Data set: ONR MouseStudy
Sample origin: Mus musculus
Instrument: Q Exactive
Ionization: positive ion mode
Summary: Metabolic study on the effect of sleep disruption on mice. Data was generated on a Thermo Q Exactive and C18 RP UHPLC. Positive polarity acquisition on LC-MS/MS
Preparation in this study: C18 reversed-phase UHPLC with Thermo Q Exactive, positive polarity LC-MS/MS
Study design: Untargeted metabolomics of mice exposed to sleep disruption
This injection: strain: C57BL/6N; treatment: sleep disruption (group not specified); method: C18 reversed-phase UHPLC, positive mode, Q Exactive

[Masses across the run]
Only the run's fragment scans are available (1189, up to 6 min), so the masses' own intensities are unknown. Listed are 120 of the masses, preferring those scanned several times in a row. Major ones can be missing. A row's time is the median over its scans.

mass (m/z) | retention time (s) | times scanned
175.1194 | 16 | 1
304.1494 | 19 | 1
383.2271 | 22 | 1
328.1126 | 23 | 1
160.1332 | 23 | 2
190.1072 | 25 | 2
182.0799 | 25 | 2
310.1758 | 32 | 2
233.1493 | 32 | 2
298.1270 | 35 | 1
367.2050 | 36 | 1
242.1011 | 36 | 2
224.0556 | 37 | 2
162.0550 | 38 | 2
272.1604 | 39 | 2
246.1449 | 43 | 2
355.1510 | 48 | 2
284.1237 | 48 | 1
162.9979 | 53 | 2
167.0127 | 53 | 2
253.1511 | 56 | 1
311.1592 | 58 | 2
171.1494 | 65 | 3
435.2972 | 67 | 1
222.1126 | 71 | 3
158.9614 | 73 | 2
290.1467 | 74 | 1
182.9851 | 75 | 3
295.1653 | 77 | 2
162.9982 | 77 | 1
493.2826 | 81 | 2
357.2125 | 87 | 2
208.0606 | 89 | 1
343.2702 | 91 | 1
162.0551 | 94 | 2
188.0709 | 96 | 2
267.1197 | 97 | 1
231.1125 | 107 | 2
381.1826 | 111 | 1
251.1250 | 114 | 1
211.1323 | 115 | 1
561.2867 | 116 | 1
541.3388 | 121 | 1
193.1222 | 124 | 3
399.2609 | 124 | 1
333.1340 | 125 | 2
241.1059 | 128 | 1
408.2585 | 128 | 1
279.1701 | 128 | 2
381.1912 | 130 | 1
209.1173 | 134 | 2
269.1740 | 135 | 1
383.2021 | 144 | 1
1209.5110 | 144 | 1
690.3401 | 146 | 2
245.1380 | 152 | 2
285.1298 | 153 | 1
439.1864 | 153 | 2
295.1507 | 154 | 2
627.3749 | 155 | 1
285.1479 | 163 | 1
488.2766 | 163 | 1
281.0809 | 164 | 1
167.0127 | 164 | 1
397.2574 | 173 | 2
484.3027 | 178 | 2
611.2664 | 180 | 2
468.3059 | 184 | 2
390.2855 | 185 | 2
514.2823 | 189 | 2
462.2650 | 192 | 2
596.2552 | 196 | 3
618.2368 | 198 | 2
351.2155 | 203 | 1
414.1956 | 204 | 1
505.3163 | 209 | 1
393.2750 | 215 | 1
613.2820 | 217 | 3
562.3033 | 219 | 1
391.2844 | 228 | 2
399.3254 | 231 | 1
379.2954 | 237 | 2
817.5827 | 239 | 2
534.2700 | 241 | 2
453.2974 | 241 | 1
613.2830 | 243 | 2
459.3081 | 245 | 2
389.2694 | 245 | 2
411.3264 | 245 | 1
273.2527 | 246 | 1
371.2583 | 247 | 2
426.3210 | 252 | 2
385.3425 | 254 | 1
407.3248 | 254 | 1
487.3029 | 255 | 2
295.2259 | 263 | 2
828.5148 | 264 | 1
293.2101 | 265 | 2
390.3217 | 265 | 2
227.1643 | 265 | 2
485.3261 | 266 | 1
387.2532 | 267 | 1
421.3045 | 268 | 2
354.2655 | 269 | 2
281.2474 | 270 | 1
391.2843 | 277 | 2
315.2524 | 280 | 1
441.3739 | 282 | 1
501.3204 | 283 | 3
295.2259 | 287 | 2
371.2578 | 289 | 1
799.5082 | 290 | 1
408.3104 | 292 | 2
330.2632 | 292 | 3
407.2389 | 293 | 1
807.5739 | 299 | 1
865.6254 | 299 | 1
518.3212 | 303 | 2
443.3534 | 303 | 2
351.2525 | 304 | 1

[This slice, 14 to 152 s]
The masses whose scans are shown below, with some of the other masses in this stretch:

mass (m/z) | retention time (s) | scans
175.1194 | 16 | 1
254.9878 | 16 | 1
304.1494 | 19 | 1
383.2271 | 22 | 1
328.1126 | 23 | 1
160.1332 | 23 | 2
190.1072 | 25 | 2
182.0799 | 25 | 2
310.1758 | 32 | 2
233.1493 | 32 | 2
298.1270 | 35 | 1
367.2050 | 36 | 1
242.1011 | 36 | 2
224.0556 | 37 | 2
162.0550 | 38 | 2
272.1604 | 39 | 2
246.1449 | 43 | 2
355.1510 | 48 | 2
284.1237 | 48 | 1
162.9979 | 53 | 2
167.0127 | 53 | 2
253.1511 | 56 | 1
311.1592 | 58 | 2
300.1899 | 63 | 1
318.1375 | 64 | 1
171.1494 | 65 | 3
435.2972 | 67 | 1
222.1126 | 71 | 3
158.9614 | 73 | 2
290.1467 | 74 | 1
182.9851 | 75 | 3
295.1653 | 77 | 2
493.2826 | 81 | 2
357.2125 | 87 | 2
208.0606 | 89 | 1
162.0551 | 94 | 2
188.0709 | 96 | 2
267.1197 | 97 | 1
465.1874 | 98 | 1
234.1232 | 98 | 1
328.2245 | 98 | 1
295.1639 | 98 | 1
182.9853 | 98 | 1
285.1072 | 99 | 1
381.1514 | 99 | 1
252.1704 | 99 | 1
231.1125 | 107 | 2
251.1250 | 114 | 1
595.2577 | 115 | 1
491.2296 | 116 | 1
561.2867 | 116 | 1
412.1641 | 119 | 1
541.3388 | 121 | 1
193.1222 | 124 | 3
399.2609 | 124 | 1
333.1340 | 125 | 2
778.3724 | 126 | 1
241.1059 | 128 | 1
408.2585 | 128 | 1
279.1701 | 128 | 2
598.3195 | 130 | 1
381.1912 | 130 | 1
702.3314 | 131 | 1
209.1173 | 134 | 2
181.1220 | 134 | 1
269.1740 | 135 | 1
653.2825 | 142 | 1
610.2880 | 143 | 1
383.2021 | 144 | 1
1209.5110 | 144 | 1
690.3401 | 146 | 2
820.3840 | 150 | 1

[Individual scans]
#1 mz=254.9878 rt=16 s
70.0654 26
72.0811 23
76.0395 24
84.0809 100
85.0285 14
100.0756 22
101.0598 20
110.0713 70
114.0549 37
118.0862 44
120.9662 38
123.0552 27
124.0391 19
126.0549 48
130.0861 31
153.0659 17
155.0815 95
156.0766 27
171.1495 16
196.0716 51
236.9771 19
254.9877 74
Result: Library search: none. No confident formula. Mass differences fit H2O to 236.9771.

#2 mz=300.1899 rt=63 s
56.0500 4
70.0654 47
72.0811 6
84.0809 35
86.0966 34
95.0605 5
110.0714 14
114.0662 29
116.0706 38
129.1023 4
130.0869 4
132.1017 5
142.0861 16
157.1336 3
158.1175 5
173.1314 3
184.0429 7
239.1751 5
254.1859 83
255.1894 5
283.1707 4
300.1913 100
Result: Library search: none. Ranked ion formulas (unconfirmed): C14H26N3O4+ 0.37. Mass differences fit CH2O2 to 254.1859. Small ions: 116.0706 C5H10NO2+, 86.0966 C5H12N+, 84.0809 C5H10N+, 72.0811 C4H10N+, 70.0654 C4H8N+.

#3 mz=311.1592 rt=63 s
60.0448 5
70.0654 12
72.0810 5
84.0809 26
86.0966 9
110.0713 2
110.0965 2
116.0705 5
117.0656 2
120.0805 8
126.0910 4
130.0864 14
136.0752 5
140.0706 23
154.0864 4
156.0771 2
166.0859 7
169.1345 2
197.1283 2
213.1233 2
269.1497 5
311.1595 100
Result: Assigned ions: 140.0706 C7H10NO2+, 130.0864 C6H12NO2+, 84.0809 C5H10N+. Likely formula C15H22N2O5 ([M+H]+, ion C15H23N2O5+).

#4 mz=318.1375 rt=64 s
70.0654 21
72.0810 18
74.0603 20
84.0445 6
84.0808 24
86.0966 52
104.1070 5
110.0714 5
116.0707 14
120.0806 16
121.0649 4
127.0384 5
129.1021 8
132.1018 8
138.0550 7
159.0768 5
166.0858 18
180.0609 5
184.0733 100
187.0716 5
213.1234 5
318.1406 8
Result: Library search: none. Ranked ion formulas (unconfirmed): C14H24NO5S+ 0.10. Small ions: 86.0966 C5H12N+, 84.0808 C5H10N+, 74.0603 C3H8NO+, 72.0810 C4H10N+, 70.0654 C4H8N+.

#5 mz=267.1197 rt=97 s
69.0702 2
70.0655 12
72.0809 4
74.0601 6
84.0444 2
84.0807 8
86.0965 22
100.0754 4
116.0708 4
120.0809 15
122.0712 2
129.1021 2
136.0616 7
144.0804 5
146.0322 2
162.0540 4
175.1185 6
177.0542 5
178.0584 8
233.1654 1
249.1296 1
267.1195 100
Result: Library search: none. No confident formula. Small ions: 144.0804 C10H10N+, 120.0809 C8H10N+, 84.0807 C5H10N+, 74.0601 C3H8NO+, 70.0655 C4H8N+.

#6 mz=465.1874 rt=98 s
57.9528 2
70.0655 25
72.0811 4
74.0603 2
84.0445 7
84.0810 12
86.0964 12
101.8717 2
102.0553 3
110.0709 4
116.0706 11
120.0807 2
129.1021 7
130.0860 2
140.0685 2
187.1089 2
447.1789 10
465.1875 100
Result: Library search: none. Ranked ion formulas (unconfirmed): C22H29N2O9+ 0.51; C23H25N6O5+ 0.33. If right, neutral C22H28N2O9, [M+H]+. Under C22H29N2O9+: fragment formulas: 447.1789 C22H27N2O8+, 129.1021 C6H13N2O+, 116.0706 C5H10NO2+, 86.0964 C5H12N+, 84.0810 C5H10N+, 70.0655 C4H8N+. Mass differences fit H2O to 447.1789.

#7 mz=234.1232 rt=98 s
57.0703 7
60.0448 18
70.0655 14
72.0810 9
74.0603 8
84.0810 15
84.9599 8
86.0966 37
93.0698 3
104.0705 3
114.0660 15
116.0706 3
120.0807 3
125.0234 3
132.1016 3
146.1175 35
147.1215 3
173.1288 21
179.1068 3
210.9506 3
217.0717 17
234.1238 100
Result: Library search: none. No confident formula. Small ions: 86.0966 C5H12N+, 84.0810 C5H10N+, 72.0810 C4H10N+, 70.0655 C4H8N+, 60.0448 C2H6NO+.

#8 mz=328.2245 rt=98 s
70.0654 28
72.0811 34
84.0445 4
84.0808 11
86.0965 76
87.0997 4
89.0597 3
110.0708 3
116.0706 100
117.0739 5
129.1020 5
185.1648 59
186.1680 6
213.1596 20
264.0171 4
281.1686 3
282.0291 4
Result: Fragment formulas: 185.1648 C10H21N2O+, 116.0706 C5H10NO2+, 86.0965 C5H12N+, 72.0811 C4H10N+. Likely formula C16H29N3O4 ([M+H]+, ion C16H30N3O4+). Likely class: Carboxylic acids and derivatives.
Candidates for C16H29N3O4 [M+H]+, with the chance of each: Ile-Val-Pro, CCC(C)C(N)C(=O)NC(C(=O)N1CCCC1C(=O)O)C(C)C, p=0.10; Val-Ile-Pro, CCC(C)C(NC(=O)C(N)C(C)C)C(=O)N1CCCC1C(=O)O, p=0.08; Leu-Val-Pro, CC(C)CC(N)C(=O)NC(C(=O)N1CCCC1C(=O)O)C(C)C, p=0.06; Val-Leu-Pro, CC(C)CC(NC(=O)C(N)C(C)C)C(=O)N1CCCC1C(=O)O, p=0.04; none of these, p=0.72

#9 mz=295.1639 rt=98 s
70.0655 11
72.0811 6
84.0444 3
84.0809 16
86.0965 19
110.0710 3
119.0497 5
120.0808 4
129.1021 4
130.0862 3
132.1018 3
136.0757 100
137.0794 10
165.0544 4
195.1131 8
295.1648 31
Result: Fragments: 136.0757 C8H10NO+, 86.0965 C5H12N+. H-Tyr-Ile-OH, CCC(C)C(NC(=O)C(N)Cc1ccc(O)cc1)C(=O)O or a close isomer (C15H22N2O4, [M+H]+). Likely class: Carboxylic acids and derivatives.
Candidates for C15H22N2O4 [M+H]+, with the chance of each: H-Tyr-Ile-OH, CCC(C)C(NC(=O)C(N)Cc1ccc(O)cc1)C(=O)O, p=0.12; H-Tyr-Leu-OH, CC(C)CC(NC(=O)C(N)Cc1ccc(O)cc1)C(=O)O, p=0.09; none of these, p=0.79

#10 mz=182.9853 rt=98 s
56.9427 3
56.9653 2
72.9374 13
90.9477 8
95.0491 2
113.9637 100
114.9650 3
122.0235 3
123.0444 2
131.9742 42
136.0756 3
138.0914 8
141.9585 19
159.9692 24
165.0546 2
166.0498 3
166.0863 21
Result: Reads as inorganic or metal-containing ion.

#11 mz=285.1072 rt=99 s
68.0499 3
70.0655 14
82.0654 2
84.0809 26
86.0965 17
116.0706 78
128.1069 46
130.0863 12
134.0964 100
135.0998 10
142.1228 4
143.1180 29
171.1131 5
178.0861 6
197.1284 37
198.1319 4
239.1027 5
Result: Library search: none. Ranked ion formulas (unconfirmed): C12H17N2O6+ 0.90. If right, neutral C12H16N2O6, [M+H]+. Small ions: 134.0964 C9H12N+, 116.0706 C5H10NO2+, 86.0965 C5H12N+, 84.0809 C5H10N+, 70.0655 C4H8N+.

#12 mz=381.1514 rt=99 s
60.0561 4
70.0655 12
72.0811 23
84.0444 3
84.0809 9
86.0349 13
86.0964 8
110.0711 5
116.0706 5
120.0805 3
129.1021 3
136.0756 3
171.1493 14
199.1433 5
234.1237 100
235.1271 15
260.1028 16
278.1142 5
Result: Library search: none. No confident formula. Small ions: 86.0964 C5H12N+, 84.0809 C5H10N+, 72.0811 C4H10N+, 70.0655 C4H8N+.

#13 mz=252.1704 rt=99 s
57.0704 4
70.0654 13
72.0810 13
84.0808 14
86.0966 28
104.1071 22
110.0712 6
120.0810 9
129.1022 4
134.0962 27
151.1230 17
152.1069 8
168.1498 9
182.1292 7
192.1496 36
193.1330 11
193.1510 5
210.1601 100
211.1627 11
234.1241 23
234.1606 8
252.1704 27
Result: Likely formula C13H21N3O2 ([M+H]+, ion C13H22N3O2+). A better scan would help confirm this.

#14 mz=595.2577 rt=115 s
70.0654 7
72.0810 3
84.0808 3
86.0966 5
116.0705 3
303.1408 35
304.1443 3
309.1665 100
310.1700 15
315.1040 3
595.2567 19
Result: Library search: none. No confident formula. Small ions: 86.0966 C5H12N+, 70.0654 C4H8N+.

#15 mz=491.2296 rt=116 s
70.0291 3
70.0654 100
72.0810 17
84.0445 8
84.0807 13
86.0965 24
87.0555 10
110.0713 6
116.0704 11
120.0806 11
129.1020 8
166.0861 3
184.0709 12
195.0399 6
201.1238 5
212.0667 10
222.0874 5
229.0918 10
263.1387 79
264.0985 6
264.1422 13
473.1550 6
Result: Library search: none. No confident formula. Small ions: 120.0806 C8H10N+, 86.0965 C5H12N+, 84.0807 C5H10N+, 72.0810 C4H10N+, 70.0654 C4H8N+.

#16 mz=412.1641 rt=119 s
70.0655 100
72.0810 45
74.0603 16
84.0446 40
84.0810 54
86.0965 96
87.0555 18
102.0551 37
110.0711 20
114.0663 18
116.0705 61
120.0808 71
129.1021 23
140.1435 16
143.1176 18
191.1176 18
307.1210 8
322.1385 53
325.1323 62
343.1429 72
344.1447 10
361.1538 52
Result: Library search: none. No confident formula. Small ions: 120.0808 C8H10N+, 116.0705 C5H10NO2+, 86.0965 C5H12N+, 84.0810 C5H10N+, 70.0655 C4H8N+.

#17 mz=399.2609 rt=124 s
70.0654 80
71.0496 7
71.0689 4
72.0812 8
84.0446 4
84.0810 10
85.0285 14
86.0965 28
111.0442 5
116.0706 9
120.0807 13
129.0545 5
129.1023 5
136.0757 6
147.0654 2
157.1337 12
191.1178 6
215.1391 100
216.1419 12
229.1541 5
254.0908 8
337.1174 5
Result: Likely formula C19H34N4O5 ([M+H]+, ion C19H35N4O5+). Likely class: Polypeptides.
Candidates for C19H34N4O5 [M+H]+, with the chance of each: CCC(C)C(NC(=O)C(C)N)C(=O)N1CCCC1C(=O)NC(C(=O)O)C(C)C (in silico), p=0.13; none of these, p=0.87

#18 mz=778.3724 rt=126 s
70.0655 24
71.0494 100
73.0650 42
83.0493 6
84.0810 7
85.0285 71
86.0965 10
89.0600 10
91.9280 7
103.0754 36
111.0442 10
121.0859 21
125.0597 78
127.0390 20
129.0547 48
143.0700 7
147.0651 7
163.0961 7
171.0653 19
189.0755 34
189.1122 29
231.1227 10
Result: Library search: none. No confident formula. Small ions: 121.0859 C5H13O3+, 89.0600 C4H9O2+, 86.0965 C5H12N+, 85.0285 C4H5O2+, 70.0655 C4H8N+.

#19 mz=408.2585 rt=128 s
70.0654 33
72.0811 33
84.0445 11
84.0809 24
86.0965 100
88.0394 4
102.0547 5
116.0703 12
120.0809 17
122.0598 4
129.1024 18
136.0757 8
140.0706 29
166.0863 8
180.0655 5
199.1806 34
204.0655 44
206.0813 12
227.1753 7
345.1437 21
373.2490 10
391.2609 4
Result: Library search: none. No confident formula. Small ions: 120.0809 C8H10N+, 86.0965 C5H12N+, 84.0809 C5H10N+, 72.0811 C4H10N+, 70.0654 C4H8N+.

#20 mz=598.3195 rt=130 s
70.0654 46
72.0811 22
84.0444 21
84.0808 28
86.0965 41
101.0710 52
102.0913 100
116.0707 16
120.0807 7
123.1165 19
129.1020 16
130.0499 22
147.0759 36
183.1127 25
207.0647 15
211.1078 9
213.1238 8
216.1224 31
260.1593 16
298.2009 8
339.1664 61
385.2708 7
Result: Peaks explained: 102.0913 C5H12NO+, 101.0710 C4H9N2O+, 86.0965 C5H12N+, 70.0654 C4H8N+. Likely formula C26H43N7O9 ([M+H]+, ion C26H44N7O9+).
Candidates for C26H43N7O9 [M+H]+, with the chance of each: CC(C)CC(NC(=O)C(CCC(N)=O)NC(=O)C(NC(=O)C1CCC(=O)N1)C(C)C)C(=O)NC(CCC(N)=O)C(=O)O (in silico), p=0.10; none of these, p=0.90

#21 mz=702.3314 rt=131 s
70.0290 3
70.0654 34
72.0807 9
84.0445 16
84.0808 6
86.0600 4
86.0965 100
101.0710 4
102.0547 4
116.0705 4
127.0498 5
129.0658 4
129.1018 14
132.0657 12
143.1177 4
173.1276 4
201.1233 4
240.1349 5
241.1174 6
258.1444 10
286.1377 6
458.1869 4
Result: Likely formula C29H47N7O13 ([M+H]+, ion C29H48N7O13+). A better scan would help confirm this.

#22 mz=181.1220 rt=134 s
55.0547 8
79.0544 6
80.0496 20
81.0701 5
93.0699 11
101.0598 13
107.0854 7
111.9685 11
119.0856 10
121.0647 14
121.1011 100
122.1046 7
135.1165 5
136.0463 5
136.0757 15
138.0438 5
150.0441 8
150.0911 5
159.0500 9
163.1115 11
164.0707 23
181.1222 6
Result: Assigned product ions: 121.1011 C9H13+, 121.0647 C8H9O+. Likely formula C11H16O2 ([M+H]+, ion C11H17O2+).
Candidates for C11H16O2 [M+H]+, with the chance of each: Dihydroactinidiolide, CC1(C)CCCC2(C)OC(=O)C=C12, p=0.22; methyl 2-(6,6-dimethylcyclohexa-1,3-dien-1-yl)acetate, COC(=O)CC1=CC=CCC1(C)C, p=0.09; COC(=O)C12CC=CC1C(C)CC2, p=0.03; none of these, p=0.66

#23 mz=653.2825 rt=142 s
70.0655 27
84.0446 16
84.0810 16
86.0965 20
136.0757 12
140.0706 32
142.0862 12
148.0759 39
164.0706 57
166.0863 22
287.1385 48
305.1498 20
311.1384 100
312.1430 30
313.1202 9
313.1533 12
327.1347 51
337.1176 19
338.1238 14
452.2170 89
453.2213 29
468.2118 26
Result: Fragment formulas: 164.0706 C9H10NO2+, 140.0706 C7H10NO2+, 86.0965 C5H12N+, 84.0810 C5H10N+, 84.0446 C4H6NO+, 70.0655 C4H8N+. Best formula C36H39F3N2O6 as [M+H]+; not identified further.

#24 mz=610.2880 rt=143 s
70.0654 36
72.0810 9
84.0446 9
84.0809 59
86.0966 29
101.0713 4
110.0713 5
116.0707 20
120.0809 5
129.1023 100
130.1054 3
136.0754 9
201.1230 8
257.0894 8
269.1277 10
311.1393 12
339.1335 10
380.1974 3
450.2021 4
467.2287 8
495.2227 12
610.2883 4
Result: Fragment formulas: 129.1023 C6H13N2O+, 86.0966 C5H12N+, 84.0809 C5H10N+, 70.0654 C4H8N+. Likely formula C31H39N5O8 ([M+H]+, ion C31H40N5O8+). Likely class: Carboxylic acids and derivatives.

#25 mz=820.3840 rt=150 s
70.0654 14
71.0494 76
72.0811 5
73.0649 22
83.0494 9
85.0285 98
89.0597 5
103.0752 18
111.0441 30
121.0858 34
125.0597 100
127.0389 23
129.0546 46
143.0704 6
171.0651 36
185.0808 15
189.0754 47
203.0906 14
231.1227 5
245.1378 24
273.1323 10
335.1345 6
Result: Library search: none. No confident formula. Small ions: 121.0858 C5H13O3+, 89.0597 C4H9O2+, 85.0285 C4H5O2+, 72.0811 C4H10N+, 70.0654 C4H8N+.

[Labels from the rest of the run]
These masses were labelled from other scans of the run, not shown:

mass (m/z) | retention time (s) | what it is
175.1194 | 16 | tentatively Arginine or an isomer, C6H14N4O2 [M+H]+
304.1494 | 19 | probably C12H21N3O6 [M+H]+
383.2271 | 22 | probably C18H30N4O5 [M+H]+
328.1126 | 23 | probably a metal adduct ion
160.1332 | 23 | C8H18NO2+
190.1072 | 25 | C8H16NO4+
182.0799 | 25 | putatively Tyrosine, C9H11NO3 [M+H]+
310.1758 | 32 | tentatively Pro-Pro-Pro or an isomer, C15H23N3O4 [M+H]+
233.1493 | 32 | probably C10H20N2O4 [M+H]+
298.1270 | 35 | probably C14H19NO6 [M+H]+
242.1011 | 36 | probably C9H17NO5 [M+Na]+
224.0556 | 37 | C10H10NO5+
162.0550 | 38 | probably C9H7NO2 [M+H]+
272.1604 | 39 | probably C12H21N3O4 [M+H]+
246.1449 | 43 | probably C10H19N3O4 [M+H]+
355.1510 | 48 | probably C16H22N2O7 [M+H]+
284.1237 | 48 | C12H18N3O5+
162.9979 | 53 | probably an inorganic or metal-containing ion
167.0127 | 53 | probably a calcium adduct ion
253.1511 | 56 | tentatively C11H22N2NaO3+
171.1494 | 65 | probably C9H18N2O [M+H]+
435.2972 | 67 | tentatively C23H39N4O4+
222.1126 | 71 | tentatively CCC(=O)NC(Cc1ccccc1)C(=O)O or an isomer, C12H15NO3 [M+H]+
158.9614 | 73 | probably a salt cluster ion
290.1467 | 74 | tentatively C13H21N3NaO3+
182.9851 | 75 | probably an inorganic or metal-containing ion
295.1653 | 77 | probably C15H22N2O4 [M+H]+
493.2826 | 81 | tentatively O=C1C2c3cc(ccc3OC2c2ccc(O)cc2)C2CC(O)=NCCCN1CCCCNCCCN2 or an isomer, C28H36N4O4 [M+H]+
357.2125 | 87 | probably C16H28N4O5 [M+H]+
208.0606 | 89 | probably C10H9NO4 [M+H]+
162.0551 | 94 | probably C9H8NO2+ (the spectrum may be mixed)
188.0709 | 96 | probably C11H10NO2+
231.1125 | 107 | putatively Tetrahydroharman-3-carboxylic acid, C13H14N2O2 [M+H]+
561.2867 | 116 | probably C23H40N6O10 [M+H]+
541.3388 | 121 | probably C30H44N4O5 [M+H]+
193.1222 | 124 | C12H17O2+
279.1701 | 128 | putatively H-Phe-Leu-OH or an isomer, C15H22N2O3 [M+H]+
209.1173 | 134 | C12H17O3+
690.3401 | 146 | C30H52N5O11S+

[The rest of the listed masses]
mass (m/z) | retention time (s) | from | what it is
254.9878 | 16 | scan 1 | unknown
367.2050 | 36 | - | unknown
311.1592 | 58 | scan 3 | probably C15H22N2O5 [M+H]+
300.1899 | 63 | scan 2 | unknown
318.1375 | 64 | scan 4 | unknown
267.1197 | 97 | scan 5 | unknown
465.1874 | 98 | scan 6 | unknown
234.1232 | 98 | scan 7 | unknown
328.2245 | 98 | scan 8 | probably C16H29N3O4 [M+H]+
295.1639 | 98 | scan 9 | H-Tyr-Ile-OH or an isomer, C15H22N2O4 [M+H]+
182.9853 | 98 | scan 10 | probably an inorganic or metal-containing ion
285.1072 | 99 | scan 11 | unknown
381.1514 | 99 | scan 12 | unknown
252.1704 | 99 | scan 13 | probably C13H21N3O2 [M+H]+
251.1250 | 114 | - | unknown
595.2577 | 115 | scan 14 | unknown
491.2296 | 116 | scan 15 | unknown
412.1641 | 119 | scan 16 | unknown
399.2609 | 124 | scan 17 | probably C19H34N4O5 [M+H]+
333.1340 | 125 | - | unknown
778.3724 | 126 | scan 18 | unknown
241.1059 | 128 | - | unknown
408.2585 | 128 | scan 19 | unknown
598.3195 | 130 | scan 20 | probably C26H43N7O9 [M+H]+
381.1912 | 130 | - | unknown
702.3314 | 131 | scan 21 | probably C29H47N7O13 [M+H]+
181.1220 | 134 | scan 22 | probably C11H16O2 [M+H]+
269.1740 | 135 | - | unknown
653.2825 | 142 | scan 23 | probably C36H39F3N2O6 [M+H]+
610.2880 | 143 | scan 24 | probably C31H39N5O8 [M+H]+
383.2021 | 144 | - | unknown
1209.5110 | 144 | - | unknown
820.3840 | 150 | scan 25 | unknown